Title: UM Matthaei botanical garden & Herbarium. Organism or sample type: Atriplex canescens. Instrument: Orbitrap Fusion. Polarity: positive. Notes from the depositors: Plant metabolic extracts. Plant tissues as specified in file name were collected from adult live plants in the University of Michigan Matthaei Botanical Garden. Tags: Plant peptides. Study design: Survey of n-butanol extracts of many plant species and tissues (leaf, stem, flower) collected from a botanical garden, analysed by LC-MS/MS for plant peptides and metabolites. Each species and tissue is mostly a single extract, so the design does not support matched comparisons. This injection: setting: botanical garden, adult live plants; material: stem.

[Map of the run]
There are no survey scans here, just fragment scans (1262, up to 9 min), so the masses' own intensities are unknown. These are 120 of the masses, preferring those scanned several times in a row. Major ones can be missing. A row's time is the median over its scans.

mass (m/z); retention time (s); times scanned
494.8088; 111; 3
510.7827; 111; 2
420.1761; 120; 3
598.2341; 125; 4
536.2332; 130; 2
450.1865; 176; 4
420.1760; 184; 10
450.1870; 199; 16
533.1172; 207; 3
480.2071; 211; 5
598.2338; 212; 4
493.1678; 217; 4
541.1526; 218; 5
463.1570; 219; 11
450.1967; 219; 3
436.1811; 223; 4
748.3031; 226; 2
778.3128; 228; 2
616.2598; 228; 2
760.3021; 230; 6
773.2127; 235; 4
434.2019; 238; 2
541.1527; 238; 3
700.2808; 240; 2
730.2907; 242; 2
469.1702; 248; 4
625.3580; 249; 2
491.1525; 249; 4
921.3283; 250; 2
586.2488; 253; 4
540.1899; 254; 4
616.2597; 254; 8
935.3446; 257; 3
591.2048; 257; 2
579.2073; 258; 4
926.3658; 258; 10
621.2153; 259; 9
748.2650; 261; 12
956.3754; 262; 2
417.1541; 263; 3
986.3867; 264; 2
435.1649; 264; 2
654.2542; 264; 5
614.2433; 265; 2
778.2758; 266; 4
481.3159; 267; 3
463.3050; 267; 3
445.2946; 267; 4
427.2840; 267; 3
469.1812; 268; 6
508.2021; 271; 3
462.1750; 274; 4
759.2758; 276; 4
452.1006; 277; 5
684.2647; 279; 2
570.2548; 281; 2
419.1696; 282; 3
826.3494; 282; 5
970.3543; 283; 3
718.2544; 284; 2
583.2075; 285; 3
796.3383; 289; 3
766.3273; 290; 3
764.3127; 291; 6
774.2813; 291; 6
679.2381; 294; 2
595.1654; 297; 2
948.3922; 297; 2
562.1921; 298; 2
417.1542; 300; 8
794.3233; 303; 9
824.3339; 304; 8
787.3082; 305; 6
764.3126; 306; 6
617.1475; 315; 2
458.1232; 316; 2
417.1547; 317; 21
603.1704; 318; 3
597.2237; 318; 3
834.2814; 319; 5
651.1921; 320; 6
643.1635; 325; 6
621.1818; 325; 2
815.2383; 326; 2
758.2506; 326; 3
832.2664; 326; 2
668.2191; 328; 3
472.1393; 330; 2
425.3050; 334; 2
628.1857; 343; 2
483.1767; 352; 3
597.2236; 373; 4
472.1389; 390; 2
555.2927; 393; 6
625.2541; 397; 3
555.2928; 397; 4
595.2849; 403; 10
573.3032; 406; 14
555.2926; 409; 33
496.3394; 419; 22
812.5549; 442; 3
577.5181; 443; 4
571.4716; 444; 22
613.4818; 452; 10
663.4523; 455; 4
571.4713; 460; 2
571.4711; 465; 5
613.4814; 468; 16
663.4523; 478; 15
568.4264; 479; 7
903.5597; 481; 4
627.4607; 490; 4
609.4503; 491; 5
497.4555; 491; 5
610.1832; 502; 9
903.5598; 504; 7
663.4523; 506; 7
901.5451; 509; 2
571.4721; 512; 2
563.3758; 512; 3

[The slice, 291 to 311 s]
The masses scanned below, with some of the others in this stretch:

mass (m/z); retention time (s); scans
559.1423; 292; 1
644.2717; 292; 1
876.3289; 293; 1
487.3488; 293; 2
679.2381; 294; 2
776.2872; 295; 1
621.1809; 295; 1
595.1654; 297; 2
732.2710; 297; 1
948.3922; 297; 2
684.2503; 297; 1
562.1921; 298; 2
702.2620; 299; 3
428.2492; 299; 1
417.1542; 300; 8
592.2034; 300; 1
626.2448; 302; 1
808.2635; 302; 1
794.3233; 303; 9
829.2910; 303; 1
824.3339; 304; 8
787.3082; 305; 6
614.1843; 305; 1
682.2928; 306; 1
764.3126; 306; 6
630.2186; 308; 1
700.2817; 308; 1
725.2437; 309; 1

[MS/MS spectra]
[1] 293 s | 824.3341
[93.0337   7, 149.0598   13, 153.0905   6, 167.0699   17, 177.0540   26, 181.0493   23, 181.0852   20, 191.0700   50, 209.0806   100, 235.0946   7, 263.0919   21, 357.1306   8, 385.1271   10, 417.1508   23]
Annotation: Composition C39H54NO18+; not identified further.
Assigned peaks: 93.0337 C6H5O+; 149.0598 C9H9O2+; 153.0905 C9H13O2+; 167.0699 C9H11O3+; 177.0540 C10H9O3+; 181.0493 C9H9O4+; 181.0852 C10H13O3+; 191.0700 C11H11O3+; 209.0806 C11H13O4+; 263.0919 C14H15O5+; 385.1271 C21H21O7+; 417.1508 C32H19N+•

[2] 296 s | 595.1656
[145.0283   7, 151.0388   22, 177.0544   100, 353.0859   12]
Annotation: Composition C27H31O15+; not identified further.
Assigned peaks: 145.0283 C9H5O2+; 151.0388 C8H7O3+; 177.0544 C10H9O3+; 353.0859 C16H17O9+

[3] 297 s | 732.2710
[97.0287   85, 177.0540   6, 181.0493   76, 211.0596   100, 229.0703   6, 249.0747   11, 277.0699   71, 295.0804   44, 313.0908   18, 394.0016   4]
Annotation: C32H46NO18+; most likely C32H42O18 as [M+NH4]+. No structure assigned.
Assigned peaks: 97.0287 C5H5O2+; 177.0540 C10H9O3+; 181.0493 C9H9O4+; 211.0596 C10H11O5+; 229.0703 C10H13O6+; 249.0747 C13H13O5+; 277.0699 C14H13O6+; 295.0804 C14H15O7+; 313.0908 C14H17O8+

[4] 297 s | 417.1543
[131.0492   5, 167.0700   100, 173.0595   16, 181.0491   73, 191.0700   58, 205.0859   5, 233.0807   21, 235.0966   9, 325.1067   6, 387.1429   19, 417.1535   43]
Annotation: Composition C22H25O8+; not identified further.
Assigned peaks: 131.0492 C9H7O+; 167.0700 C9H11O3+; 173.0595 C11H9O2+; 181.0491 C9H9O4+; 191.0700 C11H11O3+; 205.0859 C12H13O3+; 233.0807 C13H13O4+; 235.0966 C13H15O4+; 325.1067 C19H17O5+ (loss of C3H8O3); 387.1429 C21H23O7+ (loss of CH2O); 417.1535 precursor

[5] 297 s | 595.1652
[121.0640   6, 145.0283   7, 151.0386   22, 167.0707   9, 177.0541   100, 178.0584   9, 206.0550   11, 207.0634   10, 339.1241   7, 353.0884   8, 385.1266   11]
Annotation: Composition C27H31O15+; not identified further.
Assigned peaks: 121.0640 C8H9O+; 145.0283 C9H5O2+; 151.0386 C8H7O3+; 167.0707 C9H11O3+; 177.0541 C10H9O3+; 385.1266 C21H21O7+

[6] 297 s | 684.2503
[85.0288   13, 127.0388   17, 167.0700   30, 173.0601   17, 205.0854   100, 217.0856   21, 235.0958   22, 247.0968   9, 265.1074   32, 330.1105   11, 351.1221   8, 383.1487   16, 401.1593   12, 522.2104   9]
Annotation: C31H42NO16+; most likely C31H38O16 as [M+NH4]+. No structure assigned. Class: Lignan glycosides.
Assigned peaks: 85.0288 C4H5O2+; 127.0388 C6H7O3+; 167.0700 C9H11O3+; 173.0601 C11H9O2+; 205.0854 C12H13O3+; 217.0856 C13H13O3+; 235.0958 C13H15O4+; 247.0968 C14H15O4+; 265.1074 C14H17O5+; 330.1105 C18H18O6+•; 351.1221 C21H19O5+; 383.1487 C22H23O6+; 401.1593 C22H25O7+; 522.2104 C29H32NO8+
Possible structures for C31H38O16 [M+NH4]+ (probability): 0.22 COc1cc(C2OCC3C(c4cc(OC)c(OC5OC(COC(=O)CC(=O)O)C(O)C(O)C5O)c(OC)c4)OCC23)cc(OC)c1O (in silico); 0.78 something else

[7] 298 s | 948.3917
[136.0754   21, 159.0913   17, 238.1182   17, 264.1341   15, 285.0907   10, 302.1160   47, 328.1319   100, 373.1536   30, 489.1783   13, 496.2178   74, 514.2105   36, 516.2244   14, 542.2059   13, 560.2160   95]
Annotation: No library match. Formula: undetermined. Fragments with one fitting formula: 159.0913 C10H11N2+, 136.0754 C8H10NO+. Commonly read as 159.0913 (tryptophan immonium), 136.0754 (tyrosine immonium), though other structures fit.

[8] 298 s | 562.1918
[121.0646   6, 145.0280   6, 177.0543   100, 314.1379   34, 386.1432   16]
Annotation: Composition C27H32NO12+; not identified further.
Assigned peaks: 121.0646 C8H9O+; 145.0280 C9H5O2+; 177.0543 C10H9O3+; 314.1379 C18H20NO4+; 386.1432 C17H24NO9+

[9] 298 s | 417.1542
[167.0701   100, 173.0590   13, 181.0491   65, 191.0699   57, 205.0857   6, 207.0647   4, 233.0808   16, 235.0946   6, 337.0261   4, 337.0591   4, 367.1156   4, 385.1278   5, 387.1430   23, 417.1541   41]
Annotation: Composition C22H25O8+; not identified further.
Assigned peaks: 167.0701 C9H11O3+; 173.0590 C11H9O2+; 181.0491 C9H9O4+; 191.0699 C11H11O3+; 205.0857 C12H13O3+; 207.0647 C11H11O4+; 233.0808 C13H13O4+; 385.1278 C21H21O7+ (loss of CH4O); 387.1430 C21H23O7+ (loss of CH2O); 417.1541 precursor

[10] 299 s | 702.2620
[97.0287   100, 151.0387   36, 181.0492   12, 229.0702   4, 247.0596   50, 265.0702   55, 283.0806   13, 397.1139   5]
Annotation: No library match. Candidate ion formulas, none certain: C31H44NO17+ 0.43. Fragments with one fitting formula: 97.0287 C5H5O2+.

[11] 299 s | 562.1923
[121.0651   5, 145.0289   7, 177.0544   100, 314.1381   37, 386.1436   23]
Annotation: C27H32NO12+; most likely C27H31NO12 as [M+H]+. No structure assigned. Class: Organooxygen compounds.
Assigned peaks: 121.0651 C8H9O+; 145.0289 C9H5O2+; 177.0544 C10H9O3+; 314.1381 C18H20NO4+; 386.1436 C17H24NO9+

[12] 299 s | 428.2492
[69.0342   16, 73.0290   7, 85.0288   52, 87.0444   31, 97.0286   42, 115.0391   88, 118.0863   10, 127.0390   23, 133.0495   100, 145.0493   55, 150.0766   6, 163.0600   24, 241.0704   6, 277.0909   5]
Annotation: C18H38NO10+; most likely C18H34O10 as [M+NH4]+. No structure assigned. Class: Fatty Acyls.
Assigned peaks: 69.0342 C4H5O+; 73.0290 C3H5O2+; 85.0288 C4H5O2+; 87.0444 C4H7O2+; 97.0286 C5H5O2+; 115.0391 C5H7O3+; 127.0390 C6H7O3+; 133.0495 C5H9O4+; 145.0493 C6H9O4+; 150.0766 C5H12NO4+; 163.0600 C6H11O5+

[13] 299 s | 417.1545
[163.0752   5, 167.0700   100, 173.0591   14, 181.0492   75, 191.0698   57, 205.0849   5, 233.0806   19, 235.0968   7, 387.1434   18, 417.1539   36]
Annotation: Composition C22H25O8+; not identified further.
Assigned peaks: 163.0752 C10H11O2+; 167.0700 C9H11O3+; 173.0591 C11H9O2+; 181.0492 C9H9O4+; 191.0698 C11H11O3+; 205.0849 C12H13O3+; 233.0806 C13H13O4+; 235.0968 C13H15O4+; 387.1434 C21H23O7+ (loss of CH2O); 417.1539 precursor

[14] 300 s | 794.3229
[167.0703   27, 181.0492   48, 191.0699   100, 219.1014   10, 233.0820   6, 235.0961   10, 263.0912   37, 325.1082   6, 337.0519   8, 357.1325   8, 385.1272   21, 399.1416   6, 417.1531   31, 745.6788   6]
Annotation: C38H52NO17+; most likely C38H48O17 as [M+NH4]+. No structure assigned. Class: Lignan glycosides.
Assigned peaks: 167.0703 C9H11O3+; 181.0492 C9H9O4+; 191.0699 C11H11O3+; 219.1014 C13H15O3+; 235.0961 C13H15O4+; 263.0912 C14H15O5+; 357.1325 C20H21O6+; 385.1272 C21H21O7+; 417.1531 C22H25O8+

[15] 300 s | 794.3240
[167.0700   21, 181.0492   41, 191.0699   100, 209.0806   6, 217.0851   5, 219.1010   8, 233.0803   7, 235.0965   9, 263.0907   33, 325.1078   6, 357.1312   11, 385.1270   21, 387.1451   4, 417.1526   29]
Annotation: C38H52NO17+; most likely C38H48O17 as [M+NH4]+. No structure assigned. Class: Lignan glycosides.
Assigned peaks: 167.0700 C9H11O3+; 181.0492 C9H9O4+; 191.0699 C11H11O3+; 209.0806 C11H13O4+; 217.0851 C13H13O3+; 219.1010 C13H15O3+; 233.0803 C13H13O4+; 235.0965 C13H15O4+; 263.0907 C14H15O5+; 325.1078 C19H17O5+; 385.1270 C21H21O7+; 417.1526 C22H25O8+

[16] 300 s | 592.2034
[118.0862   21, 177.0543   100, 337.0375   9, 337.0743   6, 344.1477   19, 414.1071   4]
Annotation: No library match. Formula: undetermined. Fragments with one fitting formula: 118.0862 C5H12NO2+.

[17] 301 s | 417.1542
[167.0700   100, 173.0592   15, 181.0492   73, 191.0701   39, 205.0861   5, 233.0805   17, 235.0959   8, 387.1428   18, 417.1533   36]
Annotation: Composition C22H25O8+; not identified further.
Assigned peaks: 167.0700 C9H11O3+; 173.0592 C11H9O2+; 181.0492 C9H9O4+; 191.0701 C11H11O3+; 205.0861 C12H13O3+; 233.0805 C13H13O4+; 235.0959 C13H15O4+; 387.1428 C21H23O7+ (loss of CH2O); 417.1533 precursor

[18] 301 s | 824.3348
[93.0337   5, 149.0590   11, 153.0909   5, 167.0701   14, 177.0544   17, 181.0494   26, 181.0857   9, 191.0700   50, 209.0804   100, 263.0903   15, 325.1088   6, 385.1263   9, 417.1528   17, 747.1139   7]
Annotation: C39H54NO18+; most likely C39H50O18 as [M+NH4]+. No structure assigned.
Assigned peaks: 93.0337 C6H5O+; 149.0590 C9H9O2+; 153.0909 C9H13O2+; 167.0701 C9H11O3+; 177.0544 C10H9O3+; 181.0494 C9H9O4+; 181.0857 C10H13O3+; 191.0700 C11H11O3+; 209.0804 C11H13O4+; 263.0903 C14H15O5+; 417.1528 C22H25O8+
Possible structures for C39H50O18 [M+NH4]+ (probability): 0.09 COc1cc(C2OCC3C(c4cc(OC)c(OC(CO)C(O)c5cc(OC)c(OC6OC(CO)C(O)C(O)C6O)c(OC)c5)c(OC)c4)OCC23)cc(OC)c1O; 0.07 COc1cc(C(O)C(CO)Oc2c(OC)cc(C3OCC4C(c5cc(OC)c(OC6OC(CO)C(O)C(O)C6O)c(OC)c5)OCC34)cc2OC)cc(OC)c1O; 0.84 something else

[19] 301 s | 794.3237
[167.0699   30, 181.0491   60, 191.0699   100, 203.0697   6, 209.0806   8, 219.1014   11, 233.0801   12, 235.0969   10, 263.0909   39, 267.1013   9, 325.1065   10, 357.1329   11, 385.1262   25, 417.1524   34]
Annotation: Composition C38H52NO17+; not identified further.
Assigned peaks: 167.0699 C9H11O3+; 181.0491 C9H9O4+; 191.0699 C11H11O3+; 203.0697 C12H11O3+; 209.0806 C11H13O4+; 219.1014 C13H15O3+; 233.0801 C13H13O4+; 235.0969 C13H15O4+; 263.0909 C14H15O5+; 267.1013 C17H15O3+; 325.1065 C19H17O5+; 357.1329 C20H21O6+; 417.1524 C32H19N+•

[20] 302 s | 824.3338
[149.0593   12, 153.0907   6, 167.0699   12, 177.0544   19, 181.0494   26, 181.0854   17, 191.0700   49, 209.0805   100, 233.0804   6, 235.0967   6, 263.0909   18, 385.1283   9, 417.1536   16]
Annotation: C39H54NO18+; most likely C39H50O18 as [M+NH4]+. No structure assigned.
Assigned peaks: 149.0593 C9H9O2+; 153.0907 C9H13O2+; 167.0699 C9H11O3+; 177.0544 C10H9O3+; 181.0494 C9H9O4+; 181.0854 C10H13O3+; 191.0700 C11H11O3+; 209.0805 C11H13O4+; 233.0804 C13H13O4+; 235.0967 C13H15O4+; 263.0909 C14H15O5+; 385.1283 C21H21O7+; 417.1536 C22H25O8+
Possible structures for C39H50O18 [M+NH4]+ (probability): 0.09 COc1cc(C2OCC3C(c4cc(OC)c(OC(CO)C(O)c5cc(OC)c(OC6OC(CO)C(O)C(O)C6O)c(OC)c5)c(OC)c4)OCC23)cc(OC)c1O; 0.07 COc1cc(C(O)C(CO)Oc2c(OC)cc(C3OCC4C(c5cc(OC)c(OC6OC(CO)C(O)C(O)C6O)c(OC)c5)OCC34)cc2OC)cc(OC)c1O; 0.84 something else

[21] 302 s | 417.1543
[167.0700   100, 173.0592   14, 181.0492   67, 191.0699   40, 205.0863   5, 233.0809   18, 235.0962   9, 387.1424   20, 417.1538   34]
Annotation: Composition C22H25O8+; not identified further. Class: Furanoid lignans.
Assigned peaks: 167.0700 C9H11O3+; 173.0592 C11H9O2+; 181.0492 C9H9O4+; 191.0699 C11H11O3+; 205.0863 C12H13O3+; 233.0809 C13H13O4+; 235.0962 C13H15O4+; 387.1424 C21H23O7+ (loss of CH2O); 417.1538 precursor

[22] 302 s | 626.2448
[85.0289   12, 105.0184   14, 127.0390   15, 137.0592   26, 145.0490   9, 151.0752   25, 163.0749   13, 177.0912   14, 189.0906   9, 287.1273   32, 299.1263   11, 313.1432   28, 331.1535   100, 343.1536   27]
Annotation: C29H40NO14+; most likely C29H36O14 as [M+NH4]+. No structure assigned.
Assigned peaks: 85.0289 C4H5O2+; 105.0184 C3H5O4+; 127.0390 C6H7O3+; 137.0592 C8H9O2+; 145.0490 C6H9O4+; 151.0752 C9H11O2+; 163.0749 C10H11O2+; 177.0912 C11H13O2+; 189.0906 C12H13O2+; 287.1273 C17H19O4+; 313.1432 C19H21O4+; 331.1535 C19H23O5+; 343.1536 C20H23O5+
Possible structures for C29H36O14 [M+NH4]+ (probability): 0.21 COc1cc(C2Oc3c(OC)cc(CCCO)cc3C2COC2OC(COC(=O)CC(=O)O)C(O)C(O)C2O)ccc1O (in silico); 0.79 something else

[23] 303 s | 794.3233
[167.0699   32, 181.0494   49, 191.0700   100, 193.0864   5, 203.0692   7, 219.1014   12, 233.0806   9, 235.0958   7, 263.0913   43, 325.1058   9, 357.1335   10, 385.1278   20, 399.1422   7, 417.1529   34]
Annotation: C38H52NO17+; most likely C38H48O17 as [M+NH4]+. No structure assigned.
Assigned peaks: 167.0699 C9H11O3+; 181.0494 C9H9O4+; 191.0700 C11H11O3+; 193.0864 C11H13O3+; 203.0692 C12H11O3+; 219.1014 C13H15O3+; 233.0806 C13H13O4+; 235.0958 C13H15O4+; 263.0913 C14H15O5+; 325.1058 C19H17O5+; 357.1335 C20H21O6+; 385.1278 C21H21O7+; 399.1422 C22H23O7+; 417.1529 C22H25O8+

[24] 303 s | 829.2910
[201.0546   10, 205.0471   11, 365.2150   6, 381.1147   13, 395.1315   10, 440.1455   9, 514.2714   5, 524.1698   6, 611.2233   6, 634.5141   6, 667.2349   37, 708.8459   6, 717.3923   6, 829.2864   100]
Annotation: Elutes with scan 18, and the two masses fit one molecule, C39H50O18, as [M+NH4]+ there and [M+Na]+ here. So this ion is probably C39H50NaO18+.
Assigned peaks: 201.0546 C12H9O3+; 205.0471 C9H10NaO4+; 381.1147 C16H22NaO9+; 395.1315 C17H24NaO9+; 440.1455 C24H24O8+•; 514.2714 C33H38O5+•; 667.2349 C33H40NaO13+; 829.2864 precursor
Possible structures for C39H50O18 [M+Na]+ (probability): 0.10 COc1cc(C(OC2OC(CO)C(O)C(O)C2O)C(CO)Oc2c(OC)cc(C3OCC4C(c5cc(OC)c(O)c(OC)c5)OCC34)cc2OC)cc(OC)c1O (in silico); 0.90 something else

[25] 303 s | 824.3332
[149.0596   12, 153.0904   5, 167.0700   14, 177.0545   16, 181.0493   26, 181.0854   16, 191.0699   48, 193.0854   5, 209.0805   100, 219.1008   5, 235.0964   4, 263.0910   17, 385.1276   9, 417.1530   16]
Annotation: C39H54NO18+; most likely C39H50O18 as [M+NH4]+. No structure assigned.
Assigned peaks: 149.0596 C9H9O2+; 153.0904 C9H13O2+; 167.0700 C9H11O3+; 177.0545 C10H9O3+; 181.0493 C9H9O4+; 181.0854 C10H13O3+; 191.0699 C11H11O3+; 193.0854 C11H13O3+; 209.0805 C11H13O4+; 219.1008 C13H15O3+; 235.0964 C13H15O4+; 263.0910 C14H15O5+; 385.1276 C21H21O7+; 417.1530 C22H25O8+
Possible structures for C39H50O18 [M+NH4]+ (probability): 0.09 COc1cc(C2OCC3C(c4cc(OC)c(OC(CO)C(O)c5cc(OC)c(OC6OC(CO)C(O)C(O)C6O)c(OC)c5)c(OC)c4)OCC23)cc(OC)c1O; 0.07 COc1cc(C(O)C(CO)Oc2c(OC)cc(C3OCC4C(c5cc(OC)c(OC6OC(CO)C(O)C(O)C6O)c(OC)c5)OCC34)cc2OC)cc(OC)c1O; 0.84 something else

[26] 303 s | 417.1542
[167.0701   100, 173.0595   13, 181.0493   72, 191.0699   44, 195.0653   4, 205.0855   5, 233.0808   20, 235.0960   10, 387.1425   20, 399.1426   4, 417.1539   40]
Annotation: Composition C22H25O8+; not identified further. Class: Furanoid lignans.
Assigned peaks: 167.0701 C9H11O3+; 173.0595 C11H9O2+; 181.0493 C9H9O4+; 191.0699 C11H11O3+; 195.0653 C10H11O4+; 205.0855 C12H13O3+; 233.0808 C13H13O4+; 235.0960 C13H15O4+; 387.1425 C21H23O7+ (loss of CH2O); 399.1426 C22H23O7+ (loss of H2O); 417.1539 precursor

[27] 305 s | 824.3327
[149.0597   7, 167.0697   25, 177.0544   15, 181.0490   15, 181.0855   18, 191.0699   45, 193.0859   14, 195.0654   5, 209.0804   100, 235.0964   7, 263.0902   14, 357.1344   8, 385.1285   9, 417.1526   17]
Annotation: C39H54NO18+; most likely C39H50O18 as [M+NH4]+. No structure assigned. Class: Lignan glycosides.
Assigned peaks: 149.0597 C9H9O2+; 167.0697 C9H11O3+; 177.0544 C10H9O3+; 181.0490 C9H9O4+; 181.0855 C10H13O3+; 191.0699 C11H11O3+; 193.0859 C11H13O3+; 195.0654 C10H11O4+; 209.0804 C11H13O4+; 235.0964 C13H15O4+; 263.0902 C14H15O5+; 385.1285 C21H21O7+; 417.1526 C22H25O8+
Possible structures for C39H50O18 [M+NH4]+ (probability): 0.09 COc1cc(C2OCC3C(c4cc(OC)c(OC(CO)C(O)c5cc(OC)c(OC6OC(CO)C(O)C(O)C6O)c(OC)c5)c(OC)c4)OCC23)cc(OC)c1O; 0.07 COc1cc(C(O)C(CO)Oc2c(OC)cc(C3OCC4C(c5cc(OC)c(OC6OC(CO)C(O)C(O)C6O)c(OC)c5)OCC34)cc2OC)cc(OC)c1O; 0.84 something else

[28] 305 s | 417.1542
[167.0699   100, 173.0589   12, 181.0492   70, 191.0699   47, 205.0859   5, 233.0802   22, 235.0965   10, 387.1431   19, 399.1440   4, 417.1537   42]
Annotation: Composition C22H25O8+; not identified further.
Assigned peaks: 167.0699 C9H11O3+; 173.0589 C11H9O2+; 181.0492 C9H9O4+; 191.0699 C11H11O3+; 205.0859 C12H13O3+; 233.0802 C13H13O4+; 235.0965 C13H15O4+; 387.1431 C21H23O7+ (loss of CH2O); 399.1440 C22H23O7+ (loss of H2O); 417.1537 precursor

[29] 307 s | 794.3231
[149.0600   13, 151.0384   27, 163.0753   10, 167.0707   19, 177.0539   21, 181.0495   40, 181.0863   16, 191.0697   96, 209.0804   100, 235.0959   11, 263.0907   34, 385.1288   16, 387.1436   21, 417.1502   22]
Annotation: Composition C38H52NO17+; not identified further. Class: Lignan glycosides.
Assigned peaks: 149.0600 C9H9O2+; 151.0384 C8H7O3+; 163.0753 C10H11O2+; 167.0707 C9H11O3+; 177.0539 C10H9O3+; 181.0495 C9H9O4+; 181.0863 C10H13O3+; 191.0697 C11H11O3+; 209.0804 C11H13O4+; 235.0959 C13H15O4+; 263.0907 C14H15O5+; 385.1288 C21H21O7+; 387.1436 C21H23O7+; 417.1502 C32H19N+•

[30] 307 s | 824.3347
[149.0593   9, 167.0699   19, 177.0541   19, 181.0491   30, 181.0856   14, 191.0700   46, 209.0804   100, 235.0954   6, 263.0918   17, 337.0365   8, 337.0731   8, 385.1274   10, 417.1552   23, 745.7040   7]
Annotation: C39H54NO18+; most likely C39H50O18 as [M+NH4]+. No structure assigned.
Assigned peaks: 149.0593 C9H9O2+; 167.0699 C9H11O3+; 177.0541 C10H9O3+; 181.0491 C9H9O4+; 181.0856 C10H13O3+; 191.0700 C11H11O3+; 209.0804 C11H13O4+; 235.0954 C13H15O4+; 263.0918 C14H15O5+; 385.1274 C21H21O7+; 417.1552 C22H25O8+
Possible structures for C39H50O18 [M+NH4]+ (probability): 0.09 COc1cc(C2OCC3C(c4cc(OC)c(OC(CO)C(O)c5cc(OC)c(OC6OC(CO)C(O)C(O)C6O)c(OC)c5)c(OC)c4)OCC23)cc(OC)c1O; 0.07 COc1cc(C(O)C(CO)Oc2c(OC)cc(C3OCC4C(c5cc(OC)c(OC6OC(CO)C(O)C(O)C6O)c(OC)c5)OCC34)cc2OC)cc(OC)c1O; 0.84 something else

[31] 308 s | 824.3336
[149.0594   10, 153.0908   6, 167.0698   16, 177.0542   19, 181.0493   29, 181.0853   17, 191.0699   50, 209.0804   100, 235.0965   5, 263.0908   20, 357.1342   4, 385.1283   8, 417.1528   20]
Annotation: C39H54NO18+; most likely C39H50O18 as [M+NH4]+. No structure assigned.
Assigned peaks: 149.0594 C9H9O2+; 153.0908 C9H13O2+; 167.0698 C9H11O3+; 177.0542 C10H9O3+; 181.0493 C9H9O4+; 181.0853 C10H13O3+; 191.0699 C11H11O3+; 209.0804 C11H13O4+; 235.0965 C13H15O4+; 263.0908 C14H15O5+; 357.1342 C20H21O6+; 385.1283 C21H21O7+; 417.1528 C22H25O8+
Possible structures for C39H50O18 [M+NH4]+ (probability): 0.09 COc1cc(C2OCC3C(c4cc(OC)c(OC(CO)C(O)c5cc(OC)c(OC6OC(CO)C(O)C(O)C6O)c(OC)c5)c(OC)c4)OCC23)cc(OC)c1O; 0.07 COc1cc(C(O)C(CO)Oc2c(OC)cc(C3OCC4C(c5cc(OC)c(OC6OC(CO)C(O)C(O)C6O)c(OC)c5)OCC34)cc2OC)cc(OC)c1O; 0.84 something else

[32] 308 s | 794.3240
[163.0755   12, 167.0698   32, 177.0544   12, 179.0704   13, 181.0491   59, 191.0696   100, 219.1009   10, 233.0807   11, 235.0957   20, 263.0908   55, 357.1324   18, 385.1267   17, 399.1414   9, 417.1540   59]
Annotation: C38H52NO17+; most likely C38H48O17 as [M+NH4]+. No structure assigned. Class: Lignan glycosides.
Assigned peaks: 163.0755 C10H11O2+; 167.0698 C9H11O3+; 177.0544 C10H9O3+; 179.0704 C10H11O3+; 181.0491 C9H9O4+; 191.0696 C11H11O3+; 219.1009 C13H15O3+; 233.0807 C13H13O4+; 235.0957 C13H15O4+; 263.0908 C14H15O5+; 357.1324 C20H21O6+; 385.1267 C21H21O7+; 417.1540 C22H25O8+

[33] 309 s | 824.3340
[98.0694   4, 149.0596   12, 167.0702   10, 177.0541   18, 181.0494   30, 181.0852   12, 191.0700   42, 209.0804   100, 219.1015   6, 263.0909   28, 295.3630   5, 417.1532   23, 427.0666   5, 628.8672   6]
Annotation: C39H54NO18+; most likely C39H50O18 as [M+NH4]+. No structure assigned.
Assigned peaks: 149.0596 C9H9O2+; 167.0702 C9H11O3+; 177.0541 C10H9O3+; 181.0494 C9H9O4+; 181.0852 C10H13O3+; 191.0700 C11H11O3+; 209.0804 C11H13O4+; 219.1015 C13H15O3+; 263.0909 C14H15O5+; 417.1532 C22H25O8+; 427.0666 C21H15O10+
Possible structures for C39H50O18 [M+NH4]+ (probability): 0.09 COc1cc(C2OCC3C(c4cc(OC)c(OC(CO)C(O)c5cc(OC)c(OC6OC(CO)C(O)C(O)C6O)c(OC)c5)c(OC)c4)OCC23)cc(OC)c1O; 0.07 COc1cc(C(O)C(CO)Oc2c(OC)cc(C3OCC4C(c5cc(OC)c(OC6OC(CO)C(O)C(O)C6O)c(OC)c5)OCC34)cc2OC)cc(OC)c1O; 0.84 something else

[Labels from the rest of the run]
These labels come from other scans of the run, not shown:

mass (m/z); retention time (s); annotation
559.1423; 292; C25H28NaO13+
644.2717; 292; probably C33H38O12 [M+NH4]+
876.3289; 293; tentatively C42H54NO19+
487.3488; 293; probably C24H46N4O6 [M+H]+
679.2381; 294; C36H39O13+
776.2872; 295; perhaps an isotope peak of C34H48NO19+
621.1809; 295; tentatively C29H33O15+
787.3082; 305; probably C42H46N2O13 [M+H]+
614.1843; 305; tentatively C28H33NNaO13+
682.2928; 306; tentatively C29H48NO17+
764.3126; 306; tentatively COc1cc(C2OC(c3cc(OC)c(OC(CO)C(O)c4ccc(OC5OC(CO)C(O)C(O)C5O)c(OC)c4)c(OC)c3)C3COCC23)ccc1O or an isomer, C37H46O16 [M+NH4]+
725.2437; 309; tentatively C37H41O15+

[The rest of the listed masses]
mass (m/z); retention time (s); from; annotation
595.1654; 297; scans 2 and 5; C27H31O15+
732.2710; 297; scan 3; probably C32H42O18 [M+NH4]+
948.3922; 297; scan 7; not assigned
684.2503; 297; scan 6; probably C31H38O16 [M+NH4]+
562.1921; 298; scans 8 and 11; probably C27H31NO12 [M+H]+
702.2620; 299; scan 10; not assigned
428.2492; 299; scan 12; probably C18H34O10 [M+NH4]+
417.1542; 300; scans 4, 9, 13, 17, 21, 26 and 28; C22H25O8+
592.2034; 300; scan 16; not assigned
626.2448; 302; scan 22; probably C29H36O14 [M+NH4]+
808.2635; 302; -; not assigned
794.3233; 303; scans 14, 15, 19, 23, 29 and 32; probably C38H48O17 [M+NH4]+
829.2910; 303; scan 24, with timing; probably [M+Na]+ of the molecule that gives 824.3339 (C39H50O18)
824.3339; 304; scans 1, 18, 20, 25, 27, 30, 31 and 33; probably C39H50O18 [M+NH4]+
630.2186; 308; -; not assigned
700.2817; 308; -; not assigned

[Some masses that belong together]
- At 304 s, 2 masses probably come from one molecule, C39H50O18: 824.3339 [M+NH4]+ and 829.2910 [M+Na]+.